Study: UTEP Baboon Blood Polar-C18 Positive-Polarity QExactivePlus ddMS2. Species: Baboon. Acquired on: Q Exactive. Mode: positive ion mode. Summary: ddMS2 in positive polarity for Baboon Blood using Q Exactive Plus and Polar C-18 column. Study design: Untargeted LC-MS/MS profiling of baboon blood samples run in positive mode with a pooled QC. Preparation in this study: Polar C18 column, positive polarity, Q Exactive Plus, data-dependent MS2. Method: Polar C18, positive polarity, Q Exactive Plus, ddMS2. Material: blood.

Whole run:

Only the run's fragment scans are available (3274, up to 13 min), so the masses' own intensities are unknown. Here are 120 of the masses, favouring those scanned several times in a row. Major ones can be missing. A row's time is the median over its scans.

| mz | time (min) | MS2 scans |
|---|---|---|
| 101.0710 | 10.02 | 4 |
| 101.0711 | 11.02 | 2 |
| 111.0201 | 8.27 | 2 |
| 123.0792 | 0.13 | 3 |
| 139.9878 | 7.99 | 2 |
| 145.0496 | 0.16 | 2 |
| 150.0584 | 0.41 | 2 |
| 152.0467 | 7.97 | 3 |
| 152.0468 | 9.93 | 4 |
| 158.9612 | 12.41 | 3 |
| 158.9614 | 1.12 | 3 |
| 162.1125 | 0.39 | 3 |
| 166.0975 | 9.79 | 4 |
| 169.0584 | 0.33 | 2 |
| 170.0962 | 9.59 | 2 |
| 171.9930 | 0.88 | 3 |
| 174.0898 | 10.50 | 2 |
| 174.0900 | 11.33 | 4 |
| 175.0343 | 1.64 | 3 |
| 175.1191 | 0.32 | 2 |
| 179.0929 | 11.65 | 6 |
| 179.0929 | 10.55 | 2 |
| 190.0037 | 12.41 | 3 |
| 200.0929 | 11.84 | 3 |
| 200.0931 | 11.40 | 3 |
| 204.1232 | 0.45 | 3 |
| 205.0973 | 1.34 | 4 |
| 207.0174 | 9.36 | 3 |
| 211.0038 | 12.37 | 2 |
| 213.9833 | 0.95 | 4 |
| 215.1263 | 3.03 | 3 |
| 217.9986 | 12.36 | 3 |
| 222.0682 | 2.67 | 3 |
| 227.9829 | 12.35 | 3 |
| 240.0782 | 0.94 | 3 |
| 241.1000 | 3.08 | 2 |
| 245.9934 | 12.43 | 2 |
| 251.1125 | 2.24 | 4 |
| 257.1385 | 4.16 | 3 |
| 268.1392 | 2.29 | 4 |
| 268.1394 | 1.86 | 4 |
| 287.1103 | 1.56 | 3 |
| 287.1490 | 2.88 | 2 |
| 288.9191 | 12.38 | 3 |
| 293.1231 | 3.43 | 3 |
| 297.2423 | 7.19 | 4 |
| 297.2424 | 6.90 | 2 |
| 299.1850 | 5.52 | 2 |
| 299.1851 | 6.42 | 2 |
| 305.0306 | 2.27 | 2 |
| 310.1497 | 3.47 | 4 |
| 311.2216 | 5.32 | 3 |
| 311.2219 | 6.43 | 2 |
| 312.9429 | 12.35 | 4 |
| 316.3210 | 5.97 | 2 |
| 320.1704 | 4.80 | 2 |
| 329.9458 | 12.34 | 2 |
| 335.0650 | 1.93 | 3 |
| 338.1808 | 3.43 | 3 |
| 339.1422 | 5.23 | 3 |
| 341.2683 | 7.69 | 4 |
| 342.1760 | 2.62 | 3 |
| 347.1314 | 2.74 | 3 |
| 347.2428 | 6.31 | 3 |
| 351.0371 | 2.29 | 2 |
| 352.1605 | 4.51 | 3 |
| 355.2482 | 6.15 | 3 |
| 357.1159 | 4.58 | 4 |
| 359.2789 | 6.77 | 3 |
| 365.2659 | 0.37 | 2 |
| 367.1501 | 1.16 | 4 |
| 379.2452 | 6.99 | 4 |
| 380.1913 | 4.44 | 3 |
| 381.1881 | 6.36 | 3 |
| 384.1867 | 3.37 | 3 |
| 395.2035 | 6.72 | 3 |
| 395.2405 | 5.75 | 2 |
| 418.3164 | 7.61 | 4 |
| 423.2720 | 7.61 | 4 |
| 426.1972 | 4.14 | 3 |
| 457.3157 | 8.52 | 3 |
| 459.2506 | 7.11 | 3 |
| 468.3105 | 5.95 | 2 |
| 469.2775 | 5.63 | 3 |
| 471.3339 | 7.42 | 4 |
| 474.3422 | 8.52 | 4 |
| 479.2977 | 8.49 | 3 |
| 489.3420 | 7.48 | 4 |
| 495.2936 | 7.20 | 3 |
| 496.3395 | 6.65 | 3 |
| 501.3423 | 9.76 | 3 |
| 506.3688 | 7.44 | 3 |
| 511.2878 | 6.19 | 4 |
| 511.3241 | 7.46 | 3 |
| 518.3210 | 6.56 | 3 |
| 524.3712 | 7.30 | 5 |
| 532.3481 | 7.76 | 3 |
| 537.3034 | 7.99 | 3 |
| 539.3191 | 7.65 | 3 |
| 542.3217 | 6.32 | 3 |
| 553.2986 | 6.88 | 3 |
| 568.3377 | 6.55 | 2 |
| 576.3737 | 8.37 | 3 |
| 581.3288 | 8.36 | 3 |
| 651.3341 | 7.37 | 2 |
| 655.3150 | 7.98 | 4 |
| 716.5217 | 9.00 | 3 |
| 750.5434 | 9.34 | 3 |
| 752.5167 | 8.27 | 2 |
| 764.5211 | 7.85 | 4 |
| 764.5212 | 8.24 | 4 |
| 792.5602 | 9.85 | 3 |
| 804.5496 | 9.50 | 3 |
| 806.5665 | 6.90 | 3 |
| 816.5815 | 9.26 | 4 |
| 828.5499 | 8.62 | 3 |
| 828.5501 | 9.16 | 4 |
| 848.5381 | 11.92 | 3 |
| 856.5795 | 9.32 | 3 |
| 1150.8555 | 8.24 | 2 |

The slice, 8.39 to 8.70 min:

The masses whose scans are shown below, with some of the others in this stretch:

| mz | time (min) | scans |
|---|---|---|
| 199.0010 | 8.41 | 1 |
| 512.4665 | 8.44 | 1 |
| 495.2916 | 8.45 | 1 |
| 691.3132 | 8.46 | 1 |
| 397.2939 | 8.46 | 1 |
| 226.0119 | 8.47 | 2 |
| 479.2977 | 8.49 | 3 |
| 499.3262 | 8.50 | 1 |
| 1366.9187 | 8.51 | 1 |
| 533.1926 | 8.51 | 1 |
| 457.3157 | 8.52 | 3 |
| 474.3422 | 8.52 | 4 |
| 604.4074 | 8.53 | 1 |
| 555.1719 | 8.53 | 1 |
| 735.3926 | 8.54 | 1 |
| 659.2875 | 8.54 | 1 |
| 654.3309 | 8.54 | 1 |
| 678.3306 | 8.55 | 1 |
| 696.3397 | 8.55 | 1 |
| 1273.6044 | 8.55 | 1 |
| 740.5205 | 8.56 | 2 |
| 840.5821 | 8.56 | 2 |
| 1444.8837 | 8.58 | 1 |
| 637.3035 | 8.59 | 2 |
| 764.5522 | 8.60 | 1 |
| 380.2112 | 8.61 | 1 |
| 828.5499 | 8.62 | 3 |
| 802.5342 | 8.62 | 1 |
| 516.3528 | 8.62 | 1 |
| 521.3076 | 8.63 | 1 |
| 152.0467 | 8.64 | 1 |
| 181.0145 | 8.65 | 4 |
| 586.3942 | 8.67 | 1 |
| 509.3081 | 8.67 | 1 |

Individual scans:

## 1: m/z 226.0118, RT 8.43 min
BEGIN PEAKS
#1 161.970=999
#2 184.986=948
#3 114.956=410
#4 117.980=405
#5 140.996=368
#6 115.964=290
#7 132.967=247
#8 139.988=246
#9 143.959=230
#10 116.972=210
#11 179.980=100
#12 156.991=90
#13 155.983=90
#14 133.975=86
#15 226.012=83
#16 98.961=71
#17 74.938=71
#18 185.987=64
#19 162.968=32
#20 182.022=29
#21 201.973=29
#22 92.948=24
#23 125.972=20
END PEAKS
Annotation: Reads as inorganic or metal-containing ion.

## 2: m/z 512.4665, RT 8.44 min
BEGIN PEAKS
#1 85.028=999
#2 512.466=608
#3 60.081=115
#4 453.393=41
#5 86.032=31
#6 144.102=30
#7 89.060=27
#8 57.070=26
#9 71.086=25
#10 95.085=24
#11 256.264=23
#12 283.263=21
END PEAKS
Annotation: Lipid: CAR 24:0 (C31H61NO4, [M+H]+). The spectrum gives chain length, not branching or attachment site.
Assigned peaks: 512.466 = precursor | 453.393 = C28H53O4+ (loss of C3H9N) | 85.028 = C4H5O2+ | 60.081 = C3H10N+

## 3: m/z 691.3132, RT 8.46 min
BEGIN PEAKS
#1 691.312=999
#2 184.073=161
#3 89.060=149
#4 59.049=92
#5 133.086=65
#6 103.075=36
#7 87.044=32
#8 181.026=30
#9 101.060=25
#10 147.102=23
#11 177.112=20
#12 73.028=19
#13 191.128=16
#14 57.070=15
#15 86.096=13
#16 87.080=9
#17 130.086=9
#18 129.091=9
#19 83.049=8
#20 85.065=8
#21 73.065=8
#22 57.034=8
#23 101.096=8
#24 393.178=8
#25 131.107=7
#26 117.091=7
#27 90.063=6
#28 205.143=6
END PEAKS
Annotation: Small ions: 147.102 C7H15O3+, 133.086 C6H13O3+, 130.086 C6H12NO2+, 129.091 C7H13O2+, 103.075 C5H11O2+, 101.060 C5H9O2+, 89.060 C4H9O2+, 87.080 C5H11O+, 87.044 C4H7O2+, 86.096 C5H12N+, 85.065 C5H9O+, 83.049 C5H7O+, 73.028 C3H5O2+, 59.049 C3H7O+, 57.070 C4H9+.

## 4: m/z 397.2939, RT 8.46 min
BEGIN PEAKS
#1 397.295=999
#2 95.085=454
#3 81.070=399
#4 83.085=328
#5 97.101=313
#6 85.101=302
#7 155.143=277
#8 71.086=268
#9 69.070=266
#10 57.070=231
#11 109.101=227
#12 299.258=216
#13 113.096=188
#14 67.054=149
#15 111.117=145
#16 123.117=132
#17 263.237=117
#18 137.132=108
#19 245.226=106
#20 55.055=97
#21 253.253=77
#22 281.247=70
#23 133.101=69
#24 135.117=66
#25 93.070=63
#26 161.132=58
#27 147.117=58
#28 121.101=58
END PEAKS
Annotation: Best ion formula, uncertain: C23H41O5+.
Assigned peaks: 397.295 = precursor | 299.258 = C18H35O3+ (loss of C5H6O2) | 281.247 = C18H33O2+ (loss of C5H8O3) | 263.237 = C18H31O+ (loss of C5H10O4) | 253.253 = C17H33O+ (loss of C6H8O4) | 245.226 = C18H29+ (loss of C5H12O5) | 161.132 = C12H17+ | 155.143 = C10H19O+ | 147.117 = C11H15+ | 137.132 = C10H17+ | 135.117 = C10H15+ | 133.101 = C10H13+ | 123.117 = C9H15+ | 121.101 = C9H13+ | 113.096 = C7H13O+ | 111.117 = C8H15+ | 109.101 = C8H13+ | 97.101 = C7H13+ | 95.085 = C7H11+ | 93.070 = C7H9+ | 85.101 = C6H13+ | 83.085 = C6H11+ | 81.070 = C6H9+ | 71.086 = C5H11+ | 69.070 = C5H9+ | 67.054 = C5H7+ | 57.070 = C4H9+ | 55.055 = C4H7+

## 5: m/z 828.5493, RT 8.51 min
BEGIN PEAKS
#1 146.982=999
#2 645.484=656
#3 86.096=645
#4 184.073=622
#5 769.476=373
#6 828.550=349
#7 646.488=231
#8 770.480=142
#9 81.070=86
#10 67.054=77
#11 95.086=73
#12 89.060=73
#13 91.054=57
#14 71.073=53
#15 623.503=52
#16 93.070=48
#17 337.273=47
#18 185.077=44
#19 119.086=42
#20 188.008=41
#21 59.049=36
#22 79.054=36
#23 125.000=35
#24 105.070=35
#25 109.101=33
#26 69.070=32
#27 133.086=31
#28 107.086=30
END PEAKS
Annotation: C46H80NNaO8P+; most likely C46H80NO8P as [M+Na]+. No structure assigned.
Assigned peaks: 828.550 = precursor | 769.476 = C43H71NaO8P+ (loss of C3H9N) | 337.273 = C21H37O3+ | 188.008 = C4H8NNaO4P+ | 146.982 = C2H5NaO4P+ | 119.086 = C9H11+ | 95.086 = C7H11+ | 93.070 = C7H9+ | 91.054 = C7H7+ | 86.096 = C5H12N+ | 81.070 = C6H9+ | 67.054 = C5H7+

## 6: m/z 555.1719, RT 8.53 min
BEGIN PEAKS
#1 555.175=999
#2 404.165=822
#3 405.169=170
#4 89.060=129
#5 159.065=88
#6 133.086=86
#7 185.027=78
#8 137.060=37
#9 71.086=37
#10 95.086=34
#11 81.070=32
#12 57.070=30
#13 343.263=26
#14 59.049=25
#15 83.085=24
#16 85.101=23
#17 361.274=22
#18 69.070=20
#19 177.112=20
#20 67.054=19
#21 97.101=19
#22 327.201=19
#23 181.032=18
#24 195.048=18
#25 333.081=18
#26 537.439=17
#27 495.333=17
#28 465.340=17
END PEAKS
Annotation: Ranked ion formulas (unconfirmed): C26H35O9S2+ 0.56. Top candidate: [M+H]+ of C26H34O9S2. Assuming C26H35O9S2+: fragment formulas: 185.027 C8H9O3S+, 159.065 C7H11O4+, 137.060 C8H9O2+, 133.086 C6H13O3+, 95.086 C7H11+, 89.060 C4H9O2+, 71.086 C5H11+.

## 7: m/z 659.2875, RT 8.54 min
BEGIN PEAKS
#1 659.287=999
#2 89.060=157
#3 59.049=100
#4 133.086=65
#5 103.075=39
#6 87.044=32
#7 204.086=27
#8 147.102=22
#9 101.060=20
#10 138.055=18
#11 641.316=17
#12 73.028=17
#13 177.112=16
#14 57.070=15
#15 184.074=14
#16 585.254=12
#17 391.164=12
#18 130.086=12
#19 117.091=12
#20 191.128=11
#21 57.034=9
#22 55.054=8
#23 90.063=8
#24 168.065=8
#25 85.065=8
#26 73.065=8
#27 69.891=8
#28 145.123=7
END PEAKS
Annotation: [M+Na]+ of C33H50O8P2; best candidate, uncertain: CC(C)(C)c1ccc(OP2(=O)OCC3(CO2)COP(=O)(Oc2ccc(C(C)(C)C)cc2C(C)(C)C)OC3)c(C(C)(C)C)c1. This ion alone may not settle the call.
Assigned peaks: 659.287 = precursor | 585.254 = C32H43O6P2+ | 191.128 = C9H19O4+ | 147.102 = C7H15O3+ | 145.123 = C8H17O2+ | 117.091 = C6H13O2+ | 103.075 = C5H11O2+ | 101.060 = C5H9O2+ | 87.044 = C4H7O2+ | 85.065 = C5H9O+ | 73.065 = C4H9O+ | 73.028 = C3H5O2+ | 59.049 = C3H7O+ | 57.070 = C4H9+ | 57.034 = C3H5O+ | 55.054 = C4H7+

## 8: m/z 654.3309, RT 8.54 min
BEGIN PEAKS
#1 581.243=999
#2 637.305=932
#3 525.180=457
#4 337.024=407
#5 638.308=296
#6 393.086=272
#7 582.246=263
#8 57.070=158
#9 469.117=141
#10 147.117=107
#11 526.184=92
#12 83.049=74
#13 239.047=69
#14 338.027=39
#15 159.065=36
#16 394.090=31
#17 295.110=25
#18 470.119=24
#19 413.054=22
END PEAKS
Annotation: Elutes with scan 7, and together they fit one molecule, C33H50O8P2, as [M+Na]+ there and [M+NH4]+ here. [M+NH4]+ of C33H50O8P2; best candidate, uncertain: CC(C)(C)c1ccc(OP2(=O)OCC3(CO2)COP(=O)(Oc2ccc(C(C)(C)C)cc2C(C)(C)C)OC3)c(C(C)(C)C)c1. Class: Organic phosphoric acids and derivatives.
Candidates for C33H50O8P2 [M+NH4]+, with the chance of each: CC(C)(C)c1ccc(OP2(=O)OCC3(CO2)COP(=O)(Oc2ccc(C(C)(C)C)cc2C(C)(C)C)OC3)c(C(C)(C)C)c1: 0.64 | something else: 0.36
Assigned peaks: 637.305 = C33H51O8P2+ (loss of NH3) | 581.243 = C29H43O8P2+ (loss of C4H11N) | 525.180 = C25H35O8P2+ (loss of C8H19N) | 469.117 = C21H27O8P2+ (loss of C12H27N) | 393.086 = C15H23O8P2+ | 337.024 = C11H15O8P2+ | 239.047 = C11H12O4P+ | 147.117 = C11H15+ | 83.049 = C5H7O+ | 57.070 = C4H9+

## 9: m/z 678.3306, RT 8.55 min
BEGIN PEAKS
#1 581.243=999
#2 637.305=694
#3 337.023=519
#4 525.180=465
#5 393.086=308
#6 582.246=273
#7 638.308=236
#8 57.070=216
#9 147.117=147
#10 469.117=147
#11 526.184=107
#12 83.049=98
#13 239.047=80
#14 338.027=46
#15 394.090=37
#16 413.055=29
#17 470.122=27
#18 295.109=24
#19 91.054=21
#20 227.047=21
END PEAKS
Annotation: Small ions: 147.117 C11H15+, 83.049 C5H7O+, 57.070 C4H9+.

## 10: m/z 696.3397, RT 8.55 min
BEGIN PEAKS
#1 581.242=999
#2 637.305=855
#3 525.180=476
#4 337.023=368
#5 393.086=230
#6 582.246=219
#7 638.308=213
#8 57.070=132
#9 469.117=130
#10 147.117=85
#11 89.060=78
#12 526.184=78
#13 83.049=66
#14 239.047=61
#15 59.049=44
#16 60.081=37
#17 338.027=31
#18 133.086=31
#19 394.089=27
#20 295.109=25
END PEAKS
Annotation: Small ions: 147.117 C11H15+, 89.060 C4H9O2+, 83.049 C5H7O+, 57.070 C4H9+.

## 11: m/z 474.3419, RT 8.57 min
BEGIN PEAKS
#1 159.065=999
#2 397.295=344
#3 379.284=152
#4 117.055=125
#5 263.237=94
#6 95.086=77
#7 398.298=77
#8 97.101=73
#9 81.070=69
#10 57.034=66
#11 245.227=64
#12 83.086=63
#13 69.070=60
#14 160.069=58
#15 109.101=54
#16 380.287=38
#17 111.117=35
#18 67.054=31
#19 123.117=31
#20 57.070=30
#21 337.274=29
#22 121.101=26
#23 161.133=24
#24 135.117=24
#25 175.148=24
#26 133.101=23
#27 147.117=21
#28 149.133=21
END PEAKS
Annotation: Best ion formula, uncertain: C25H48NO7+.
Assigned peaks: 397.295 = C23H41O5+ (loss of C2H7NO2) | 379.284 = C23H39O4+ | 263.237 = C18H31O+ | 245.227 = C18H29+ | 159.065 = C7H11O4+ | 117.055 = C5H9O3+ | 109.101 = C8H13+ | 97.101 = C7H13+ | 95.086 = C7H11+ | 83.086 = C6H11+ | 81.070 = C6H9+ | 69.070 = C5H9+ | 57.034 = C3H5O+

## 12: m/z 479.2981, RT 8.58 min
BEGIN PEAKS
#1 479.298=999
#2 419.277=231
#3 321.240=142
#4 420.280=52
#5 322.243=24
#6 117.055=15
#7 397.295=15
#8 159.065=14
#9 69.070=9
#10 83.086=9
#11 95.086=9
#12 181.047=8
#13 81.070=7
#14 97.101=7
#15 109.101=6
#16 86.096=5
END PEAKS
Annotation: Best ion formula, uncertain: C25H44NaO7+.
Assigned peaks: 479.298 = precursor | 419.277 = C23H40NaO5+ (loss of C2H4O2) | 397.295 = C23H41O5+ (loss of C2H3NaO2) | 321.240 = C18H34NaO3+ (loss of C7H10O4) | 159.065 = C7H11O4+ | 117.055 = C5H9O3+ | 83.086 = C6H11+ | 69.070 = C5H9+

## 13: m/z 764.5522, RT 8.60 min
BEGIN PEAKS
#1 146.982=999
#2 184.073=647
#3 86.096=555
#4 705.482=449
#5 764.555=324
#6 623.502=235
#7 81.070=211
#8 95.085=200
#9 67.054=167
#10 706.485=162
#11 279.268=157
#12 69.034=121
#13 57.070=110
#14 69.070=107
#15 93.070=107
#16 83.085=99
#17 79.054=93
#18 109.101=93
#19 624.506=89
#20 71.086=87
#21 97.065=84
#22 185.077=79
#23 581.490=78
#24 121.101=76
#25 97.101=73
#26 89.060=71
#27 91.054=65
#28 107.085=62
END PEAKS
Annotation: A weak lead: PC O-34:3, C42H80NO7P, [M+Na]+.
Assigned peaks: 764.555 = precursor | 705.482 = C39H71NaO7P+ (loss of C3H9N) | 279.268 = C19H35O+ | 146.982 = C2H5NaO4P+ | 121.101 = C9H13+ | 109.101 = C8H13+ | 107.085 = C8H11+ | 97.101 = C7H13+ | 97.065 = C6H9O+ | 95.085 = C7H11+ | 93.070 = C7H9+ | 91.054 = C7H7+ | 86.096 = C5H12N+ | 83.085 = C6H11+ | 81.070 = C6H9+ | 79.054 = C6H7+ | 71.086 = C5H11+ | 69.070 = C5H9+ | 69.034 = C4H5O+ | 67.054 = C5H7+ | 57.070 = C4H9+

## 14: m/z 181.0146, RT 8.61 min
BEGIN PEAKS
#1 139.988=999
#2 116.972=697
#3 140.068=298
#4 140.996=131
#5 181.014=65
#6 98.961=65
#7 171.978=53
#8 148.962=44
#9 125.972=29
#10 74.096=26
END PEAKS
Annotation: Reads as inorganic or metal-containing ion.

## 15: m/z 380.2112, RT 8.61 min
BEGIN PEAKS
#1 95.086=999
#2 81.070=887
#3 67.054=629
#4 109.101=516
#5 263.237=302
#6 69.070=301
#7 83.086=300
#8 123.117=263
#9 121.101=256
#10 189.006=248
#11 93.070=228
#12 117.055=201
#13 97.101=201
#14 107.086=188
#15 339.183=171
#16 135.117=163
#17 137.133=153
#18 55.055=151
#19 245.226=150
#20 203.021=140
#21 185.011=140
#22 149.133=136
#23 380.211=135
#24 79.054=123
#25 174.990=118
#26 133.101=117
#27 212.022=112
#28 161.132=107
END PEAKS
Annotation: Small ions: 161.132 C12H17+, 149.133 C11H17+, 137.133 C10H17+, 135.117 C10H15+, 133.101 C10H13+, 123.117 C9H15+, 121.101 C9H13+, 117.055 C5H9O3+, 109.101 C8H13+, 107.086 C8H11+, 97.101 C7H13+, 95.086 C7H11+, 93.070 C7H9+, 83.086 C6H11+, 81.070 C6H9+, 79.054 C6H7+, 69.070 C5H9+, 67.054 C5H7+, 55.055 C4H7+.

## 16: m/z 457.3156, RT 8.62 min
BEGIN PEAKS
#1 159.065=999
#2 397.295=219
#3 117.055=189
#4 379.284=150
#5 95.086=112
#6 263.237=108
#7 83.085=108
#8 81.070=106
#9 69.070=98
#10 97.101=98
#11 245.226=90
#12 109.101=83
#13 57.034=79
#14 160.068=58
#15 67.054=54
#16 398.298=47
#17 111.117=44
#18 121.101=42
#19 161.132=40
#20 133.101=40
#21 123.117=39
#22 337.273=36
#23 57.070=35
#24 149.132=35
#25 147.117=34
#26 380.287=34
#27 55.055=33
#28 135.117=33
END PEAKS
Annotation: Best ion formula, uncertain: C25H45O7+.
Assigned peaks: 397.295 = C23H41O5+ (loss of C2H4O2) | 379.284 = C23H39O4+ (loss of C2H6O3) | 263.237 = C18H31O+ (loss of C7H14O6) | 245.226 = C18H29+ | 161.132 = C12H17+ | 159.065 = C7H11O4+ | 121.101 = C9H13+ | 117.055 = C5H9O3+ | 111.117 = C8H15+ | 109.101 = C8H13+ | 97.101 = C7H13+ | 95.086 = C7H11+ | 83.085 = C6H11+ | 81.070 = C6H9+ | 69.070 = C5H9+ | 67.054 = C5H7+ | 57.034 = C3H5O+

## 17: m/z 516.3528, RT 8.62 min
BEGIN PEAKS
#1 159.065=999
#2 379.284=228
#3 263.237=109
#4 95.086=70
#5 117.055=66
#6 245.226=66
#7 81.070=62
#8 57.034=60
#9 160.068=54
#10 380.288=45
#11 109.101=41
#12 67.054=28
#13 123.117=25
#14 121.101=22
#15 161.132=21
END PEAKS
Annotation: [M+NH4]+ of C27H46O8; a weak lead is 2,3-diacetyloxypropyl 12-acetyloxyoctadec-9-enoate, CCCCCCC(CC=CCCCCCCCC(=O)OCC(COC(C)=O)OC(C)=O)OC(C)=O or something close to it. Class: Glycerolipids.
Assigned peaks: 379.284 = C23H39O4+ (loss of C4H11NO4) | 263.237 = C18H31O+ | 245.226 = C18H29+ | 159.065 = C7H11O4+ | 117.055 = C5H9O3+ | 109.101 = C8H13+ | 95.086 = C7H11+ | 81.070 = C6H9+ | 57.034 = C3H5O+

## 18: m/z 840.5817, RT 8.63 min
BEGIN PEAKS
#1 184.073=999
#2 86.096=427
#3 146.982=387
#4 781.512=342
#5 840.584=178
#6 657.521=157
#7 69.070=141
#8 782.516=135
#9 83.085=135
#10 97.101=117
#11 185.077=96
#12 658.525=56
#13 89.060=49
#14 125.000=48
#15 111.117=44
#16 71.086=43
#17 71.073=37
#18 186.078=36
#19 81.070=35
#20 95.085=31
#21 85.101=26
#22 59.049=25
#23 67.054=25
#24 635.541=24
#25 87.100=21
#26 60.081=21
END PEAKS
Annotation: Small ions: 97.101 C7H13+, 86.096 C5H12N+, 83.085 C6H11+, 69.070 C5H9+.

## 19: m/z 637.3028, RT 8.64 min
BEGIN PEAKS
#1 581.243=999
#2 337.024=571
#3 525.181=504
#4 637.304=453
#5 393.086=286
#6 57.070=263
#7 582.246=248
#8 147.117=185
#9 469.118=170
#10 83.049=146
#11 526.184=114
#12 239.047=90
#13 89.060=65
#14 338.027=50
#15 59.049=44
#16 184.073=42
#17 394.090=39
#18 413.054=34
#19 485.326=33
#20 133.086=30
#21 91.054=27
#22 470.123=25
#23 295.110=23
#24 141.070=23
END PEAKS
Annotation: Elutes with scan 7, and the two masses fit one molecule, C33H50O8P2, as [M+Na]+ there and [M+H]+ here. The ion is then C33H51O8P2+.
Candidates for C33H50O8P2 [M+H]+, with the chance of each: CC(C)(C)c1ccc(OP2(=O)OCC3(CO2)COP(=O)(Oc2ccc(C(C)(C)C)cc2C(C)(C)C)OC3)c(C(C)(C)C)c1: 0.47 | something else: 0.53
Assigned peaks: 637.304 = precursor | 581.243 = C29H43O8P2+ (loss of C4H8) | 525.181 = C25H35O8P2+ (loss of C8H16) | 469.118 = C21H27O8P2+ (loss of C12H24) | 393.086 = C15H23O8P2+ | 337.024 = C11H15O8P2+ | 239.047 = C11H12O4P+ | 147.117 = C11H15+ | 83.049 = C5H7O+ | 59.049 = C3H7O+ | 57.070 = C4H9+

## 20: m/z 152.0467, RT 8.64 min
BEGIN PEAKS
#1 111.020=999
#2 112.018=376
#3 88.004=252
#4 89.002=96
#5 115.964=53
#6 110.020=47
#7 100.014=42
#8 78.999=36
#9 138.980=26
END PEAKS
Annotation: Ranked ion formulas (unconfirmed): C9H7NNa+ 0.08.

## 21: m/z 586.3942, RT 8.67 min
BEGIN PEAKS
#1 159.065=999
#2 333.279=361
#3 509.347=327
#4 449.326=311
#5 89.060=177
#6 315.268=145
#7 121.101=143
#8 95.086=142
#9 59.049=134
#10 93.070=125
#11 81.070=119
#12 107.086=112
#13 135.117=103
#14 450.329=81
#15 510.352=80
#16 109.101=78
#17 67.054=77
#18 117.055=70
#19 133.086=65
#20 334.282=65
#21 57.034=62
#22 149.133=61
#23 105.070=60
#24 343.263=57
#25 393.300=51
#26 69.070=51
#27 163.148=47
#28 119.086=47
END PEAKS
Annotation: Ranked ion formulas (unconfirmed): C31H56NO9+ 0.72. Assuming C31H56NO9+: fragments: 509.347 C29H49O7+, 449.326 C27H45O5+, 393.300 C24H41O4+, 333.279 C22H37O2+, 315.268 C22H35O+, 163.148 C12H19+, 159.065 C7H11O4+, 149.133 C11H17+, 135.117 C10H15+, 121.101 C9H13+, 119.086 C9H11+, 117.055 C5H9O3+, 109.101 C8H13+, 107.086 C8H11+, 105.070 C8H9+, 95.086 C7H11+, 93.070 C7H9+, 81.070 C6H9+, 69.070 C5H9+, 67.054 C5H7+, 59.049 C3H7O+, 57.034 C3H5O+.

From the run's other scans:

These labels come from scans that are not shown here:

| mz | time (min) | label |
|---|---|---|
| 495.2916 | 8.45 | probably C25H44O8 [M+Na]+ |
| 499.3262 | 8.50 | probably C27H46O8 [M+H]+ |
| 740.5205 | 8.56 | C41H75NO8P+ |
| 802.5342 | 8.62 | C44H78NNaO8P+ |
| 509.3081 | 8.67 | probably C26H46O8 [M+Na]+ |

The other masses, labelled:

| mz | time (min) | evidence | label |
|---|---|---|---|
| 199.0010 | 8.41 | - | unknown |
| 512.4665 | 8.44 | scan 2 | CAR 24:0, C31H61NO4 [M+H]+ |
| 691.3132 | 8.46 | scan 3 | unknown |
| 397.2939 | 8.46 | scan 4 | tentatively C23H41O5+ |
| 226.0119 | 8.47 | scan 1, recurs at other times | probably an inorganic or metal-containing ion (perhaps background, or a peak's tail) |
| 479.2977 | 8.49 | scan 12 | tentatively C25H44NaO7+ |
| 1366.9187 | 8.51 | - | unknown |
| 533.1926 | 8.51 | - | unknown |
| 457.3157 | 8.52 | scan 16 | tentatively C25H45O7+ |
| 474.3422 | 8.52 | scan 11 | tentatively C25H48NO7+ |
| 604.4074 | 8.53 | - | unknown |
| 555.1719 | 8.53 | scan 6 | unknown |
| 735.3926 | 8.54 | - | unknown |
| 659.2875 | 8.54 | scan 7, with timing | probably [M+Na]+ of the molecule that gives 654.3309 (C33H50O8P2), usually a lab contaminant |
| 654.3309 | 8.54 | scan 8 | tentatively CC(C)(C)c1ccc(OP2(=O)OCC3(CO2)COP(=O)(Oc2ccc(C(C)(C)C)cc2C(C)(C)C)OC3)c(C(C)(C)C)c1, C33H50O8P2 [M+NH4]+, usually a lab contaminant |
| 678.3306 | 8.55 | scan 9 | unknown |
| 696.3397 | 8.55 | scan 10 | unknown |
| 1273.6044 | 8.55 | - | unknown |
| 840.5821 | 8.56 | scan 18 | unknown |
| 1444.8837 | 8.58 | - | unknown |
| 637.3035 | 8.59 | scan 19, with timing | probably [M+H]+ of the molecule that gives 654.3309 (C33H50O8P2), usually a lab contaminant |
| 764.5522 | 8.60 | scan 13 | tentatively PC O-34:3, C42H80NO7P [M+Na]+ |
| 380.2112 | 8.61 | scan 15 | unknown |
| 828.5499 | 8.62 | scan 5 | probably C46H80NO8P [M+Na]+ |
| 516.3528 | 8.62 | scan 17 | tentatively 2,3-diacetyloxypropyl 12-acetyloxyoctadec-9-enoate or an isomer, C27H46O8 [M+NH4]+ |
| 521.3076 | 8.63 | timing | probably [M+Na]+ of the molecule that gives 516.3528 (C27H46O8) |
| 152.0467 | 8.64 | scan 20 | unknown |
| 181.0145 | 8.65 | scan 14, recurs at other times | probably an inorganic or metal-containing ion (perhaps background, or a peak's tail) |
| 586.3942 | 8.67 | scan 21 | unknown |

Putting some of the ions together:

- At 8.54 min, 3 masses probably come from one molecule, tentatively CC(C)(C)c1ccc(OP2(=O)OCC3(CO2)COP(=O)(Oc2ccc(C(C)(C)C)cc2C(C)(C)C)OC3)c(C(C)(C)C)c1 (C33H50O8P2), usually a lab contaminant: 654.3309 [M+NH4]+, 637.3035 [M+H]+ and 659.2875 [M+Na]+.
- At 8.62 min, 2 masses probably come from one molecule, tentatively 2,3-diacetyloxypropyl 12-acetyloxyoctadec-9-enoate or an isomer (C27H46O8): 516.3528 [M+NH4]+ and 521.3076 [M+Na]+.